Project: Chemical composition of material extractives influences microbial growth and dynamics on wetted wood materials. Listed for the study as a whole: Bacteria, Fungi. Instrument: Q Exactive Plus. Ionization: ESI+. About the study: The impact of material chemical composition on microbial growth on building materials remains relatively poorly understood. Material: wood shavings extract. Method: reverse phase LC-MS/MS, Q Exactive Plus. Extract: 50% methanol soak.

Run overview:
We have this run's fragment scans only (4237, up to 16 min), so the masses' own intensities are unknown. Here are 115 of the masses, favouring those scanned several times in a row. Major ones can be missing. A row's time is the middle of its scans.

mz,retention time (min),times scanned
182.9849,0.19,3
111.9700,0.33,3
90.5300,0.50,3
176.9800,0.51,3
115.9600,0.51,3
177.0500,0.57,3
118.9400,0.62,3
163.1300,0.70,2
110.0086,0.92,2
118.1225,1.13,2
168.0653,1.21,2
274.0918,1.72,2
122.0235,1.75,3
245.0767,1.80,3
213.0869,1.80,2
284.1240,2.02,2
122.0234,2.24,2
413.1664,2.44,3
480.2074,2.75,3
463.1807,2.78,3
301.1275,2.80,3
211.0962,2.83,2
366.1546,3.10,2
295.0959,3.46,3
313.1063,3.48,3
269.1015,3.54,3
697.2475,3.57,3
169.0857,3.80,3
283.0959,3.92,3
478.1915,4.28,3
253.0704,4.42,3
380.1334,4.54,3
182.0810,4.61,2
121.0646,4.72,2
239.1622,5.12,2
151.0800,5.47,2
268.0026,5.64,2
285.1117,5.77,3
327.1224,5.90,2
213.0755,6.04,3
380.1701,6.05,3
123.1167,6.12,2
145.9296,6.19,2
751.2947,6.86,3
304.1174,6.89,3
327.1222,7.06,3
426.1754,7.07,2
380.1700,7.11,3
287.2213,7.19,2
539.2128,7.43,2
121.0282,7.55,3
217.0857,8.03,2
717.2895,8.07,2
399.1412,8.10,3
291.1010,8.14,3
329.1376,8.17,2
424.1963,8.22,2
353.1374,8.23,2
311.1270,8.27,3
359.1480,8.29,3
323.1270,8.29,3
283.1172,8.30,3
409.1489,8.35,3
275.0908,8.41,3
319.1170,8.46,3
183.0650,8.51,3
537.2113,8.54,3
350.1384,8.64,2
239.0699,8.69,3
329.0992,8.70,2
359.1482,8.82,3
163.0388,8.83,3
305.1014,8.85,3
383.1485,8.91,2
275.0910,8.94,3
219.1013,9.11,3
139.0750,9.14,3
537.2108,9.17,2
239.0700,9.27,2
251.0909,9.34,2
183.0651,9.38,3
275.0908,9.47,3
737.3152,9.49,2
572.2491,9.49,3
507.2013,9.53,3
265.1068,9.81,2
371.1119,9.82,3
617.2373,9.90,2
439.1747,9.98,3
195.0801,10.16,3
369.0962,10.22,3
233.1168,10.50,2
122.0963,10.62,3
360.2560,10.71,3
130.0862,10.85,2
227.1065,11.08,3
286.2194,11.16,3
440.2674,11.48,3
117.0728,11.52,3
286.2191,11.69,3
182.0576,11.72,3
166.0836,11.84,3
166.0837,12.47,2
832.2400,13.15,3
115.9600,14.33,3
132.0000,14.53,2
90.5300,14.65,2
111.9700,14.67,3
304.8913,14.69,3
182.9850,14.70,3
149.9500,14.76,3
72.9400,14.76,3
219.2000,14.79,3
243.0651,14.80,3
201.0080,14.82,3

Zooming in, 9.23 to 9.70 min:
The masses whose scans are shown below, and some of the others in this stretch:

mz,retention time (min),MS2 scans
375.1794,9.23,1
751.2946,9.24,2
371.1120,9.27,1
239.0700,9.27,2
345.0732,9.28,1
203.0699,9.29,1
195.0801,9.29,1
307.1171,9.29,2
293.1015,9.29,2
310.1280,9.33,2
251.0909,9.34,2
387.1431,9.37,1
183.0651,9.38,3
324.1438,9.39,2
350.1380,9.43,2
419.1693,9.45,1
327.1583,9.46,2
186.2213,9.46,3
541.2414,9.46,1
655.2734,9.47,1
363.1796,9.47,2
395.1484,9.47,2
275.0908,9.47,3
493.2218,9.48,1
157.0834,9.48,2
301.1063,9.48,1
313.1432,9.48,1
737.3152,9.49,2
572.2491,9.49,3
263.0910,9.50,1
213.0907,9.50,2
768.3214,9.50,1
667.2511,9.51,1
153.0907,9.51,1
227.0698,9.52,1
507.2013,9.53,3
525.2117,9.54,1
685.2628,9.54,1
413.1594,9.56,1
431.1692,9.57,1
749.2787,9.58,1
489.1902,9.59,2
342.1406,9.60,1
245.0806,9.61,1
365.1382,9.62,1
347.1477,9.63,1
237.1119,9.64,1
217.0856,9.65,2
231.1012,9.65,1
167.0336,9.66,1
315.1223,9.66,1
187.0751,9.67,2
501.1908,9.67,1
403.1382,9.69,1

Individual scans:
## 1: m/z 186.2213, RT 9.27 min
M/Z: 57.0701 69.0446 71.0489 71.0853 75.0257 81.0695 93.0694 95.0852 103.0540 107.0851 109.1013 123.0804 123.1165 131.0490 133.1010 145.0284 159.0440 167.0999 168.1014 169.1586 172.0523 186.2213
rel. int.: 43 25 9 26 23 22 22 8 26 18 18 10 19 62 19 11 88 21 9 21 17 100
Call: Ion formula probably C12H28N+. Much of the strong signal is not assigned to this ion.

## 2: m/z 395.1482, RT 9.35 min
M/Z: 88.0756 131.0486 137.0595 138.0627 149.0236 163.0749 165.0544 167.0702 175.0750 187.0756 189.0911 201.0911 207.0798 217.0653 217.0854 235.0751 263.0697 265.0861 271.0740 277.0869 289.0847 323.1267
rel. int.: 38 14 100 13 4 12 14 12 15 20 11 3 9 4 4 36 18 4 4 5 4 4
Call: Low-mass fragments fit 88.0756 C4H10NO+. Tentative formulas, best first: C15H27N2O8S+, score 0.11. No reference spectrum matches.

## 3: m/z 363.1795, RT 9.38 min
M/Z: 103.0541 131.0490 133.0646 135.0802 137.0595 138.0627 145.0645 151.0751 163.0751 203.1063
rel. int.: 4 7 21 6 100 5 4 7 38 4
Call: Formula C20H26O6, ion [M+H]+. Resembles Secoisolariciresinol (COc1cc(CC(CO)C(CO)Cc2ccc(O)c(OC)c2)ccc1O) but not peak for peak; possibly an isomer. Belongs to Dibenzylbutane lignans.
Peak assignments: m/z 203.1063 C13H15O2+ (loss of C7H12O4); m/z 163.0751 C10H11O2+; m/z 151.0751 C9H11O2+; m/z 145.0645 C10H9O+; m/z 137.0595 C8H9O2+; m/z 135.0802 C9H11O+; m/z 133.0646 C9H9O+; m/z 131.0490 C9H7O+; m/z 103.0541 C8H7+

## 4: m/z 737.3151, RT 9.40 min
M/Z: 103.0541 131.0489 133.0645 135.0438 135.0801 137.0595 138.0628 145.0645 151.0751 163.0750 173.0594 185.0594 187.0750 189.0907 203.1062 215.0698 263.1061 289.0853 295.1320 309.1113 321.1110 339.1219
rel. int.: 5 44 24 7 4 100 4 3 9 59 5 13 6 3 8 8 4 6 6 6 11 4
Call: Low-mass fragments fit 103.0541 C8H7+. Tentative formulas, best first: C40H49O13+, score 0.12. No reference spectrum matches.

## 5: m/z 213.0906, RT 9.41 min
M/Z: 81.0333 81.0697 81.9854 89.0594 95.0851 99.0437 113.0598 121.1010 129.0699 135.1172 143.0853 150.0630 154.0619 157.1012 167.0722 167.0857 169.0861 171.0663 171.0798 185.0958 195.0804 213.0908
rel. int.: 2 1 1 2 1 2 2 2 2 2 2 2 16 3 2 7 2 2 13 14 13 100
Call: The ion is C14H13O2+. (p = 0.97).
Peak assignments: m/z 213.0908 C14H13O2+ (precursor); m/z 195.0804 C14H11O+ (loss of H2O); m/z 185.0958 C13H13O+ (loss of CO); m/z 171.0798 C12H11O+ (loss of C2H2O); m/z 167.0857 C13H11+ (loss of CH2O2); m/z 157.1012 C12H13+ (loss of C2O2); m/z 143.0853 C11H11+ (loss of C3H2O2); m/z 129.0699 C10H9+ (loss of C4H4O2); m/z 113.0598 C6H9O2+ (loss of C8H4); m/z 99.0437 C5H7O2+ (loss of C9H6); m/z 81.0697 C6H9+ (loss of C8H4O2); m/z 81.0333 C5H5O+ (loss of C9H8O)
Chance of each structure: O=C1CCC2=C1CC1=C2CC2=C1CCC2=O as [M+H]+ (6%); O=C1CCC2=C1C1=C(C2)CC2=C1C(=O)CC2 as [M+H]+ (4%); O=C1CCC2=C1C=CC1=C(C=C2)C(=O)CC1 as [M+H]+ (4%); 8-hydroxy-3-(4-oxopentyl)-3,4-dihydroisochromen-1-one, CC(=O)CCCC1Cc2cccc(O)c2C(=O)O1 as [M+H-2H2O]+ (4%); not listed (82%)

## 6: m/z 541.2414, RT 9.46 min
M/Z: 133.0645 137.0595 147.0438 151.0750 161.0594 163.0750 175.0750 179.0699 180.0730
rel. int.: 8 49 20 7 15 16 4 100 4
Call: The ion is C30H37O9+. A better scan would help confirm this. (p = 0.92).
Peak assignments: m/z 179.0699 C10H11O3+; m/z 163.0750 C10H11O2+; m/z 161.0594 C10H9O2+; m/z 151.0750 C9H11O2+; m/z 147.0438 C9H7O2+; m/z 137.0595 C8H9O2+; m/z 133.0645 C9H9O+

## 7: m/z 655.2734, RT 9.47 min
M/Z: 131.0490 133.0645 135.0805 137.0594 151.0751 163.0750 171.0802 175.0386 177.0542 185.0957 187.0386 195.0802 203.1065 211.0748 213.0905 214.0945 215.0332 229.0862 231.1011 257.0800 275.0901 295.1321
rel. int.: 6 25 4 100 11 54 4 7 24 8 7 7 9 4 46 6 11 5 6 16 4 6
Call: Tentative formulas, best first: C35H43O12+, score 0.16. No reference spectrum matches.

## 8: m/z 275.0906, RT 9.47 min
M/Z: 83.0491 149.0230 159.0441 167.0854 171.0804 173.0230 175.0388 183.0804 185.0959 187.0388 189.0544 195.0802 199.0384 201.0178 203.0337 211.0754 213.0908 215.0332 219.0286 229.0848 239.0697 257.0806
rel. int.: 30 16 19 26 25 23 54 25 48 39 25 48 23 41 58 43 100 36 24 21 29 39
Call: Likely formula C15H14O5 ([M+H]+, ion C15H15O5+). (p = 0.83).
Peak assignments: m/z 257.0806 C15H13O4+ (loss of H2O); m/z 239.0697 C15H11O3+ (loss of 2 H2O); m/z 229.0848 C14H13O3+ (loss of CH2O2); m/z 219.0286 C11H7O5+ (loss of C4H8); m/z 215.0332 C12H7O4+ (loss of C3H8O); m/z 213.0908 C14H13O2+ (loss of CH2O3); m/z 211.0754 C14H11O2+ (loss of CH2O2 + H2O); m/z 203.0337 C11H7O4+ (loss of C4H8O); m/z 199.0384 C12H7O3+ (loss of C3H8O2); m/z 195.0802 C14H11O+ (loss of CH4O4); m/z 189.0544 C11H9O3+ (loss of C4H6O2); m/z 187.0388 C11H7O3+ (loss of C4H8O2); m/z 185.0959 C13H13O+ (loss of C2H2O4); m/z 183.0804 C13H11O+ (loss of C2H4O4); m/z 175.0388 C10H7O3+ (loss of C5H8O2); m/z 171.0804 C12H11O+ (loss of C3H4O4); m/z 167.0854 C13H11+ (loss of C2H4O5); m/z 159.0441 C10H7O2+ (loss of C5H8O3); m/z 149.0230 C8H5O3+ (loss of C7H10O2); m/z 83.0491 C5H7O+ (loss of C10H8O4)

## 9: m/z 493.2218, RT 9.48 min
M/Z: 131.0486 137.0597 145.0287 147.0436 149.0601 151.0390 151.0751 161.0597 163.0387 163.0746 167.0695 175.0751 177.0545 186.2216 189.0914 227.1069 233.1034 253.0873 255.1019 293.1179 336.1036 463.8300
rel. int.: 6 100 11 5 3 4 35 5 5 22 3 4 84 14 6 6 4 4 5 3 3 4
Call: Ion formula probably C29H33O7+. Another ion of the same compound would help confirm this. (p = 0.52).
Peak assignments: m/z 255.1019 C16H15O3+; m/z 233.1034 C10H17O6+; m/z 227.1069 C15H15O2+; m/z 189.0914 C12H13O2+; m/z 177.0545 C10H9O3+; m/z 163.0746 C10H11O2+; m/z 163.0387 C9H7O3+; m/z 161.0597 C10H9O2+; m/z 151.0751 C9H11O2+; m/z 151.0390 C8H7O3+; m/z 147.0436 C9H7O2+; m/z 145.0287 C9H5O2+; m/z 137.0597 C8H9O2+; m/z 131.0486 C9H7O+

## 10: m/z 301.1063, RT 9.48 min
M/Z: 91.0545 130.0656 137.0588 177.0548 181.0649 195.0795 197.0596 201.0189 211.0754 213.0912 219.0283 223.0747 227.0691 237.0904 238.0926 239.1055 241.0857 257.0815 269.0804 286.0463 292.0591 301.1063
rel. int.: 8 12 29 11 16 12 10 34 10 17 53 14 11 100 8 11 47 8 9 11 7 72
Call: Ion formula probably C17H17O5+. (p = 0.74).
Peak assignments: m/z 301.1063 C17H17O5+ (precursor); m/z 269.0804 C16H13O4+ (loss of CH4O); m/z 257.0815 C15H13O4+ (loss of C2H4O); m/z 241.0857 C15H13O3+ (loss of C2H4O2); m/z 239.1055 C16H15O2+ (loss of CH2O3); m/z 237.0904 C16H13O2+ (loss of CH2O2 + H2O); m/z 227.0691 C14H11O3+ (loss of C3H6O2); m/z 223.0747 C15H11O2+ (loss of C2H6O3); m/z 219.0283 C11H7O5+ (loss of C6H10); m/z 213.0912 C14H13O2+ (loss of C3H4O3); m/z 211.0754 C14H11O2+ (loss of C3H6O3); m/z 197.0596 C13H9O2+ (loss of C4H8O3); m/z 195.0795 C14H11O+ (loss of C3H6O4); m/z 181.0649 C13H9O+ (loss of C4H8O4); m/z 177.0548 C10H9O3+ (loss of C7H8O2); m/z 137.0588 C8H9O2+ (loss of C9H8O3); m/z 91.0545 C7H7+
Chance of each structure for C17H16O5 [M+H]+: Cc1cccc2c1C(=O)C1=C(CC(CC(=O)O)OC1C)C2=O (7%); 4-epi-julichrome Q10, CC(=O)C1c2cc3cccc(O)c3c(O)c2C(=O)CC1(C)O (7%); CC(=O)C1C2=C(CCC1(C)O)C(=O)c1c(O)cccc1C2=O (4%); not listed (82%)

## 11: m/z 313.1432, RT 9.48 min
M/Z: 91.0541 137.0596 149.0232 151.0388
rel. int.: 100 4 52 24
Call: Benzyl butyl phthalate, CCCCOC(=O)c1ccccc1C(=O)OCc1ccccc1 or a close isomer (C19H20O4, [M+H]+). (p = 0.96). Class: Benzene and substituted derivatives.
Peak assignments: m/z 151.0388 C8H7O3+ (loss of C11H14O); m/z 149.0232 C8H5O3+ (loss of C11H16O); m/z 91.0541 C7H7+
Chance of each structure for C19H20O4 [M+H]+: Benzyl butyl phthalate, CCCCOC(=O)c1ccccc1C(=O)OCc1ccccc1 (47%); not listed (53%)

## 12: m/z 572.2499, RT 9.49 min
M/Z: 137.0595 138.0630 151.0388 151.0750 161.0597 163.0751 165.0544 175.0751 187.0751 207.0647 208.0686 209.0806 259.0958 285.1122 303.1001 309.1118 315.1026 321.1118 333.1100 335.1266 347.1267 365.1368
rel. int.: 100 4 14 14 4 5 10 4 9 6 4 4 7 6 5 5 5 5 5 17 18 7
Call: Likely formula C30H34O10 ([M+NH4]+, ion C30H38NO10+). (p = 0.98).
Peak assignments: m/z 365.1368 C22H21O5+; m/z 347.1267 C22H19O4+; m/z 335.1266 C21H19O4+; m/z 333.1100 C21H17O4+; m/z 321.1118 C20H17O4+; m/z 309.1118 C19H17O4+; m/z 303.1001 C20H15O3+; m/z 285.1122 C17H17O4+; m/z 259.0958 C15H15O4+; m/z 209.0806 C11H13O4+; m/z 207.0647 C11H11O4+; m/z 187.0751 C12H11O2+; m/z 175.0751 C11H11O2+; m/z 165.0544 C9H9O3+; m/z 163.0751 C10H11O2+; m/z 161.0597 C10H9O2+; m/z 151.0750 C9H11O2+; m/z 151.0388 C8H7O3+; m/z 137.0595 C8H9O2+

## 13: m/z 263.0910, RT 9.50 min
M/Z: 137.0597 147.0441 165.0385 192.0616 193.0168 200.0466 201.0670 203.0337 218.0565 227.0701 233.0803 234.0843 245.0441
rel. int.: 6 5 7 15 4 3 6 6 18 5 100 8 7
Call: Ion formula probably C14H15O5+. (p = 0.81).
Peak assignments: m/z 233.0803 C13H13O4+ (loss of CH2O); m/z 227.0701 C14H11O3+ (loss of 2 H2O); m/z 203.0337 C11H7O4+ (loss of C3H8O); m/z 147.0441 C9H7O2+ (loss of C5H8O3); m/z 137.0597 C8H9O2+ (loss of C6H6O3)

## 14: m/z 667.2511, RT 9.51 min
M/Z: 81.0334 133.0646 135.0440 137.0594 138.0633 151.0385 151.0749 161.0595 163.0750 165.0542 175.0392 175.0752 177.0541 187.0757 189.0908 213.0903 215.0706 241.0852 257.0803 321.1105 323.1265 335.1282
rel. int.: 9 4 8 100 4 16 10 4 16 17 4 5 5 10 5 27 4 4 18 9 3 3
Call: Tentative formulas, best first: C39H39O10+, score 0.11. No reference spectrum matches.

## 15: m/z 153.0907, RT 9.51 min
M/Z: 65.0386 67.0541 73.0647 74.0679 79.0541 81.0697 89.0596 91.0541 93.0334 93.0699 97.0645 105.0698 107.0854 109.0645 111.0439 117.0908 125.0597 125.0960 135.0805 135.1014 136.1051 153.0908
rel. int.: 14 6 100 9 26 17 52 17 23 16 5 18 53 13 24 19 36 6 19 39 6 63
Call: Likely formula C9H12O2 ([M+H]+, ion C9H13O2+). (p = 0.75).
Peak assignments: m/z 153.0908 C9H13O2+ (precursor); m/z 135.0805 C9H11O+ (loss of H2O); m/z 125.0960 C8H13O+ (loss of CO); m/z 125.0597 C7H9O2+ (loss of C2H4); m/z 111.0439 C6H7O2+ (loss of C3H6); m/z 109.0645 C7H9O+ (loss of C2H4O); m/z 107.0854 C8H11+ (loss of CH2O2); m/z 105.0698 C8H9+ (loss of CH4O2); m/z 97.0645 C6H9O+ (loss of C3H4O); m/z 93.0699 C7H9+ (loss of C2H4O2); m/z 93.0334 C6H5O+ (loss of C3H8O); m/z 91.0541 C7H7+ (loss of C2H6O2); m/z 81.0697 C6H9+ (loss of C3H4O2); m/z 79.0541 C6H7+ (loss of C3H6O2); m/z 73.0647 C4H9O+ (loss of C5H4O); m/z 67.0541 C5H7+ (loss of C4H6O2); m/z 65.0386 C5H5+ (loss of C4H8O2)

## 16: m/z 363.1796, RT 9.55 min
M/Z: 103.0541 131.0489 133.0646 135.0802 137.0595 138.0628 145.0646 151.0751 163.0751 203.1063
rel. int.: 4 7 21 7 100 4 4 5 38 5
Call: Formula C20H26O6, ion [M+H]+. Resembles Secoisolariciresinol (COc1cc(CC(CO)C(CO)Cc2ccc(O)c(OC)c2)ccc1O) but not peak for peak; possibly an isomer. Belongs to Lignans, neolignans and related compounds > Dibenzylbutane lignans.
Peak assignments: m/z 203.1063 C13H15O2+ (loss of C7H12O4); m/z 163.0751 C10H11O2+; m/z 151.0751 C9H11O2+; m/z 145.0646 C10H9O+; m/z 137.0595 C8H9O2+; m/z 135.0802 C9H11O+; m/z 133.0646 C9H9O+; m/z 131.0489 C9H7O+; m/z 103.0541 C8H7+

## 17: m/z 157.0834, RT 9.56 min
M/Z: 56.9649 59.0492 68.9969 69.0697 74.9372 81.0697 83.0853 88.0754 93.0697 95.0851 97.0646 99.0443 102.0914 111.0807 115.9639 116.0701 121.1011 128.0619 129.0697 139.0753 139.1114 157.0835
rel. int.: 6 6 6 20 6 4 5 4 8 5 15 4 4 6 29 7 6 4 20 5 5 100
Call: The ion is C6H14NaO3+. Another ion of the same compound would help confirm this.

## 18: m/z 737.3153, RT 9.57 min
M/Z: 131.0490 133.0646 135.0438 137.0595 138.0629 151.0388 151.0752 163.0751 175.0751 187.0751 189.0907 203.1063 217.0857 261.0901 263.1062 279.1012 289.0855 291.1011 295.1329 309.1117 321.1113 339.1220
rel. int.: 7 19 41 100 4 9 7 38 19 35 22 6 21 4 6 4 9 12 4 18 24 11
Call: Tentative formulas, best first: C40H49O13+, score 0.14. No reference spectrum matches.

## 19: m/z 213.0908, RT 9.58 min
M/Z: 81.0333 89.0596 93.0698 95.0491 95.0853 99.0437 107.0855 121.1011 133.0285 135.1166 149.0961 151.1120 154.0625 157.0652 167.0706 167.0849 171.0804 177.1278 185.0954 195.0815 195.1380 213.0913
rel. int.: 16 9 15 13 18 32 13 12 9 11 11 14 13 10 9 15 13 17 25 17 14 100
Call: The ion is C14H13O2+. (p = 0.97).
Peak assignments: m/z 213.0913 C14H13O2+ (precursor); m/z 195.0815 C14H11O+ (loss of H2O); m/z 185.0954 C13H13O+ (loss of CO); m/z 171.0804 C12H11O+ (loss of C2H2O); m/z 167.0849 C13H11+ (loss of CH2O2); m/z 157.0652 C11H9O+ (loss of C3H4O); m/z 133.0285 C8H5O2+ (loss of C6H8); m/z 99.0437 C5H7O2+ (loss of C9H6); m/z 95.0491 C6H7O+ (loss of C8H6O); m/z 93.0698 C7H9+ (loss of C7H4O2); m/z 81.0333 C5H5O+ (loss of C9H8O)

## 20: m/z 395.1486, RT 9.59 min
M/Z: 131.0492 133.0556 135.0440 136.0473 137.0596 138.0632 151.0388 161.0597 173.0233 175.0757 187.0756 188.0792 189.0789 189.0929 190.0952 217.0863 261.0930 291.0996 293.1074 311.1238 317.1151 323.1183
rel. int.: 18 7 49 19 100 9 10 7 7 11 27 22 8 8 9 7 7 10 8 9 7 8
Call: Ion formula probably C23H23O6+. (p = 0.57).
Peak assignments: m/z 317.1151 C21H17O3+ (loss of C2H6O3); m/z 291.0996 C19H15O3+ (loss of C4H8O3); m/z 217.0863 C13H13O3+ (loss of C10H10O3); m/z 187.0756 C12H11O2+; m/z 175.0757 C11H11O2+; m/z 161.0597 C10H9O2+; m/z 151.0388 C8H7O3+; m/z 137.0596 C8H9O2+; m/z 135.0440 C8H7O2+; m/z 131.0492 C9H7O+

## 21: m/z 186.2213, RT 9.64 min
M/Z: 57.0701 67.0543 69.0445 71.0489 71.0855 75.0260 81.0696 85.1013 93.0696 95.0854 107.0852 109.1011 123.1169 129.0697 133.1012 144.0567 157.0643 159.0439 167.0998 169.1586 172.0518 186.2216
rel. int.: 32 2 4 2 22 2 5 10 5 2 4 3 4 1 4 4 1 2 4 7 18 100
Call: The ion is C12H28N+. (p = 0.98). Class: Organonitrogen compounds.
Peak assignments: m/z 186.2216 C12H28N+ (precursor); m/z 85.1013 C6H13+ (loss of C6H15N); m/z 71.0855 C5H11+ (loss of C7H17N); m/z 57.0701 C4H9+ (loss of C8H19N)

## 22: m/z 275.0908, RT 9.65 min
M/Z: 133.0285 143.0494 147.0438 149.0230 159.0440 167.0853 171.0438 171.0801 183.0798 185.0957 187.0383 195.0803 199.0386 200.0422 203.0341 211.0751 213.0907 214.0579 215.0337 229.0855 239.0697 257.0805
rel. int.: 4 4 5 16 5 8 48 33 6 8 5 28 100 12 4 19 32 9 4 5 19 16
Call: Likely formula C15H14O5 ([M+H]+, ion C15H15O5+). (p = 0.71).
Peak assignments: m/z 257.0805 C15H13O4+ (loss of H2O); m/z 239.0697 C15H11O3+ (loss of 2 H2O); m/z 229.0855 C14H13O3+ (loss of CH2O2); m/z 215.0337 C12H7O4+ (loss of C3H8O); m/z 213.0907 C14H13O2+ (loss of CH2O3); m/z 211.0751 C14H11O2+ (loss of CH2O2 + H2O); m/z 203.0341 C11H7O4+ (loss of C4H8O); m/z 199.0386 C12H7O3+ (loss of C3H8O2); m/z 195.0803 C14H11O+ (loss of CH4O4); m/z 187.0383 C11H7O3+ (loss of C4H8O2); m/z 185.0957 C13H13O+ (loss of C2H2O4); m/z 183.0798 C13H11O+ (loss of C2H4O4); m/z 171.0801 C12H11O+ (loss of C3H4O4); m/z 171.0438 C11H7O2+ (loss of C4H8O3); m/z 167.0853 C13H11+ (loss of C2H4O5); m/z 159.0440 C10H7O2+ (loss of C5H8O3); m/z 149.0230 C8H5O3+ (loss of C7H10O2); m/z 147.0438 C9H7O2+ (loss of C6H8O3); m/z 143.0494 C10H7O+ (loss of C5H8O4); m/z 133.0285 C8H5O2+ (loss of C7H10O3)
Chance of each structure for C15H14O5 [M+H]+: CC1(C)OC2=C(C(=O)c3ccccc3C2=O)C(O)C1O (6%); Avicequinone a, CC(C)(O)C1OC2=C(C(=O)c3ccccc3C2=O)C1O (6%); not listed (88%)

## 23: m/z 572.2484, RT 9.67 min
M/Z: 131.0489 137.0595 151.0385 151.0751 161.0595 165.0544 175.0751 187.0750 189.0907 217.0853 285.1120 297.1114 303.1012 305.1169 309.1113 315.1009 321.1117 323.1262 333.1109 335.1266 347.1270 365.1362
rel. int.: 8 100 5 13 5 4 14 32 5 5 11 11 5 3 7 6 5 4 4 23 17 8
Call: Likely formula C30H34O10 ([M+NH4]+, ion C30H38NO10+). (p = 0.99).
Peak assignments: m/z 365.1362 C22H21O5+; m/z 347.1270 C22H19O4+; m/z 335.1266 C21H19O4+; m/z 323.1262 C20H19O4+; m/z 321.1117 C20H17O4+; m/z 309.1113 C19H17O4+; m/z 303.1012 C20H15O3+; m/z 297.1114 C18H17O4+; m/z 285.1120 C17H17O4+; m/z 217.0853 C13H13O3+; m/z 189.0907 C12H13O2+; m/z 187.0750 C12H11O2+; m/z 175.0751 C11H11O2+; m/z 165.0544 C9H9O3+; m/z 161.0595 C10H9O2+; m/z 151.0751 C9H11O2+; m/z 151.0385 C8H7O3+; m/z 137.0595 C8H9O2+; m/z 131.0489 C9H7O+

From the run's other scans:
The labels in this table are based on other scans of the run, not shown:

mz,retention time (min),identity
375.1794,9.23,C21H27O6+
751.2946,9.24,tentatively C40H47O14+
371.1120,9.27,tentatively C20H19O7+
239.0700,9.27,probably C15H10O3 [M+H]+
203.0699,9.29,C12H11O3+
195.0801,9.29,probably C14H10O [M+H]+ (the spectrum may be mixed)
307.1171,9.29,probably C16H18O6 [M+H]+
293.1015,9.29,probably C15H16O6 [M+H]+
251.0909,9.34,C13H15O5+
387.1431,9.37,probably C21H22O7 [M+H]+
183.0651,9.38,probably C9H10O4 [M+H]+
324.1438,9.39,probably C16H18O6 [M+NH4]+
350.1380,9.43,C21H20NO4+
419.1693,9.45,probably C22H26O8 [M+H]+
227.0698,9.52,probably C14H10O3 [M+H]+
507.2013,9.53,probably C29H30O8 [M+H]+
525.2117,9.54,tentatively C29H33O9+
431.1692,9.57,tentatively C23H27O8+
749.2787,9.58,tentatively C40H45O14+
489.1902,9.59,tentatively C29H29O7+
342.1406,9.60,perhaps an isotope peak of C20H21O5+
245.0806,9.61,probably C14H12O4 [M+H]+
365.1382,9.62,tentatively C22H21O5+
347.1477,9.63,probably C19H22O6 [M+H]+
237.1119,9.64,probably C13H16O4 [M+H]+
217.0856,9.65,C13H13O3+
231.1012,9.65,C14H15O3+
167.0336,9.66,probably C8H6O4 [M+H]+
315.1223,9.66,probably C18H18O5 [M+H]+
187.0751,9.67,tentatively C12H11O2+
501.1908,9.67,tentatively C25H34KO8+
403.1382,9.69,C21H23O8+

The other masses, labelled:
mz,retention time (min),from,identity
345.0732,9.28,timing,probably [M+K]+ of the molecule that gives 307.1171 (C16H18O6)
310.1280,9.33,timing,probably [M+NH4]+ of the molecule that gives 293.1015 (C15H16O6)
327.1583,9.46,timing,probably [M+H-2H2O]+ of the molecule that gives 363.1796 (tentatively Secoisolariciresinol or an isomer)
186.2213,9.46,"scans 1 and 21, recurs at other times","tentatively C12H28N+ (the spectrum may be mixed) (perhaps background, or a peak's tail)"
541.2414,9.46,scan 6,probably C30H37O9+
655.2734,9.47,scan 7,unassigned
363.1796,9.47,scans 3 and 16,"tentatively Secoisolariciresinol or an isomer, C20H26O6 [M+H]+"
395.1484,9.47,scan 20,tentatively C23H23O6+
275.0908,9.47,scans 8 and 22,probably C15H14O5 [M+H]+
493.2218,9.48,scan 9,tentatively C29H33O7+
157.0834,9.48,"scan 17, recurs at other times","probably C6H14NaO3+ (perhaps background, or a peak's tail)"
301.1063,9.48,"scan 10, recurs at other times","tentatively C17H17O5+ (perhaps background, or a peak's tail)"
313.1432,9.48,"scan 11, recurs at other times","Benzyl butyl phthalate or an isomer, C19H20O4 [M+H]+, usually a lab contaminant (perhaps background, or a peak's tail)"
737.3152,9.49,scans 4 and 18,unassigned
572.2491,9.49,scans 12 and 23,probably C30H34O10 [M+NH4]+
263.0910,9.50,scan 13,tentatively C14H15O5+
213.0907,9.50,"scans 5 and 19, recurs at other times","C14H13O2+ (perhaps background, or a peak's tail)"
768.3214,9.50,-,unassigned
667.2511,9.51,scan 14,unassigned
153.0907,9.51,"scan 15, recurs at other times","probably C9H12O2 [M+H]+ (perhaps background, or a peak's tail)"
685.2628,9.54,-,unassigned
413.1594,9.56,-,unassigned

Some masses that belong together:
- At 9.29 min, 2 masses probably come from one molecule, C16H18O6: 307.1171 [M+H]+ and 345.0732 [M+K]+.
- At 9.29 min, 2 masses probably come from one molecule, C15H16O6: 293.1015 [M+H]+ and 310.1280 [M+NH4]+.
- At 9.47 min, 2 masses probably come from one molecule, tentatively Secoisolariciresinol or an isomer (C20H26O6): 363.1796 [M+H]+ and 327.1583 [M+H-2H2O]+.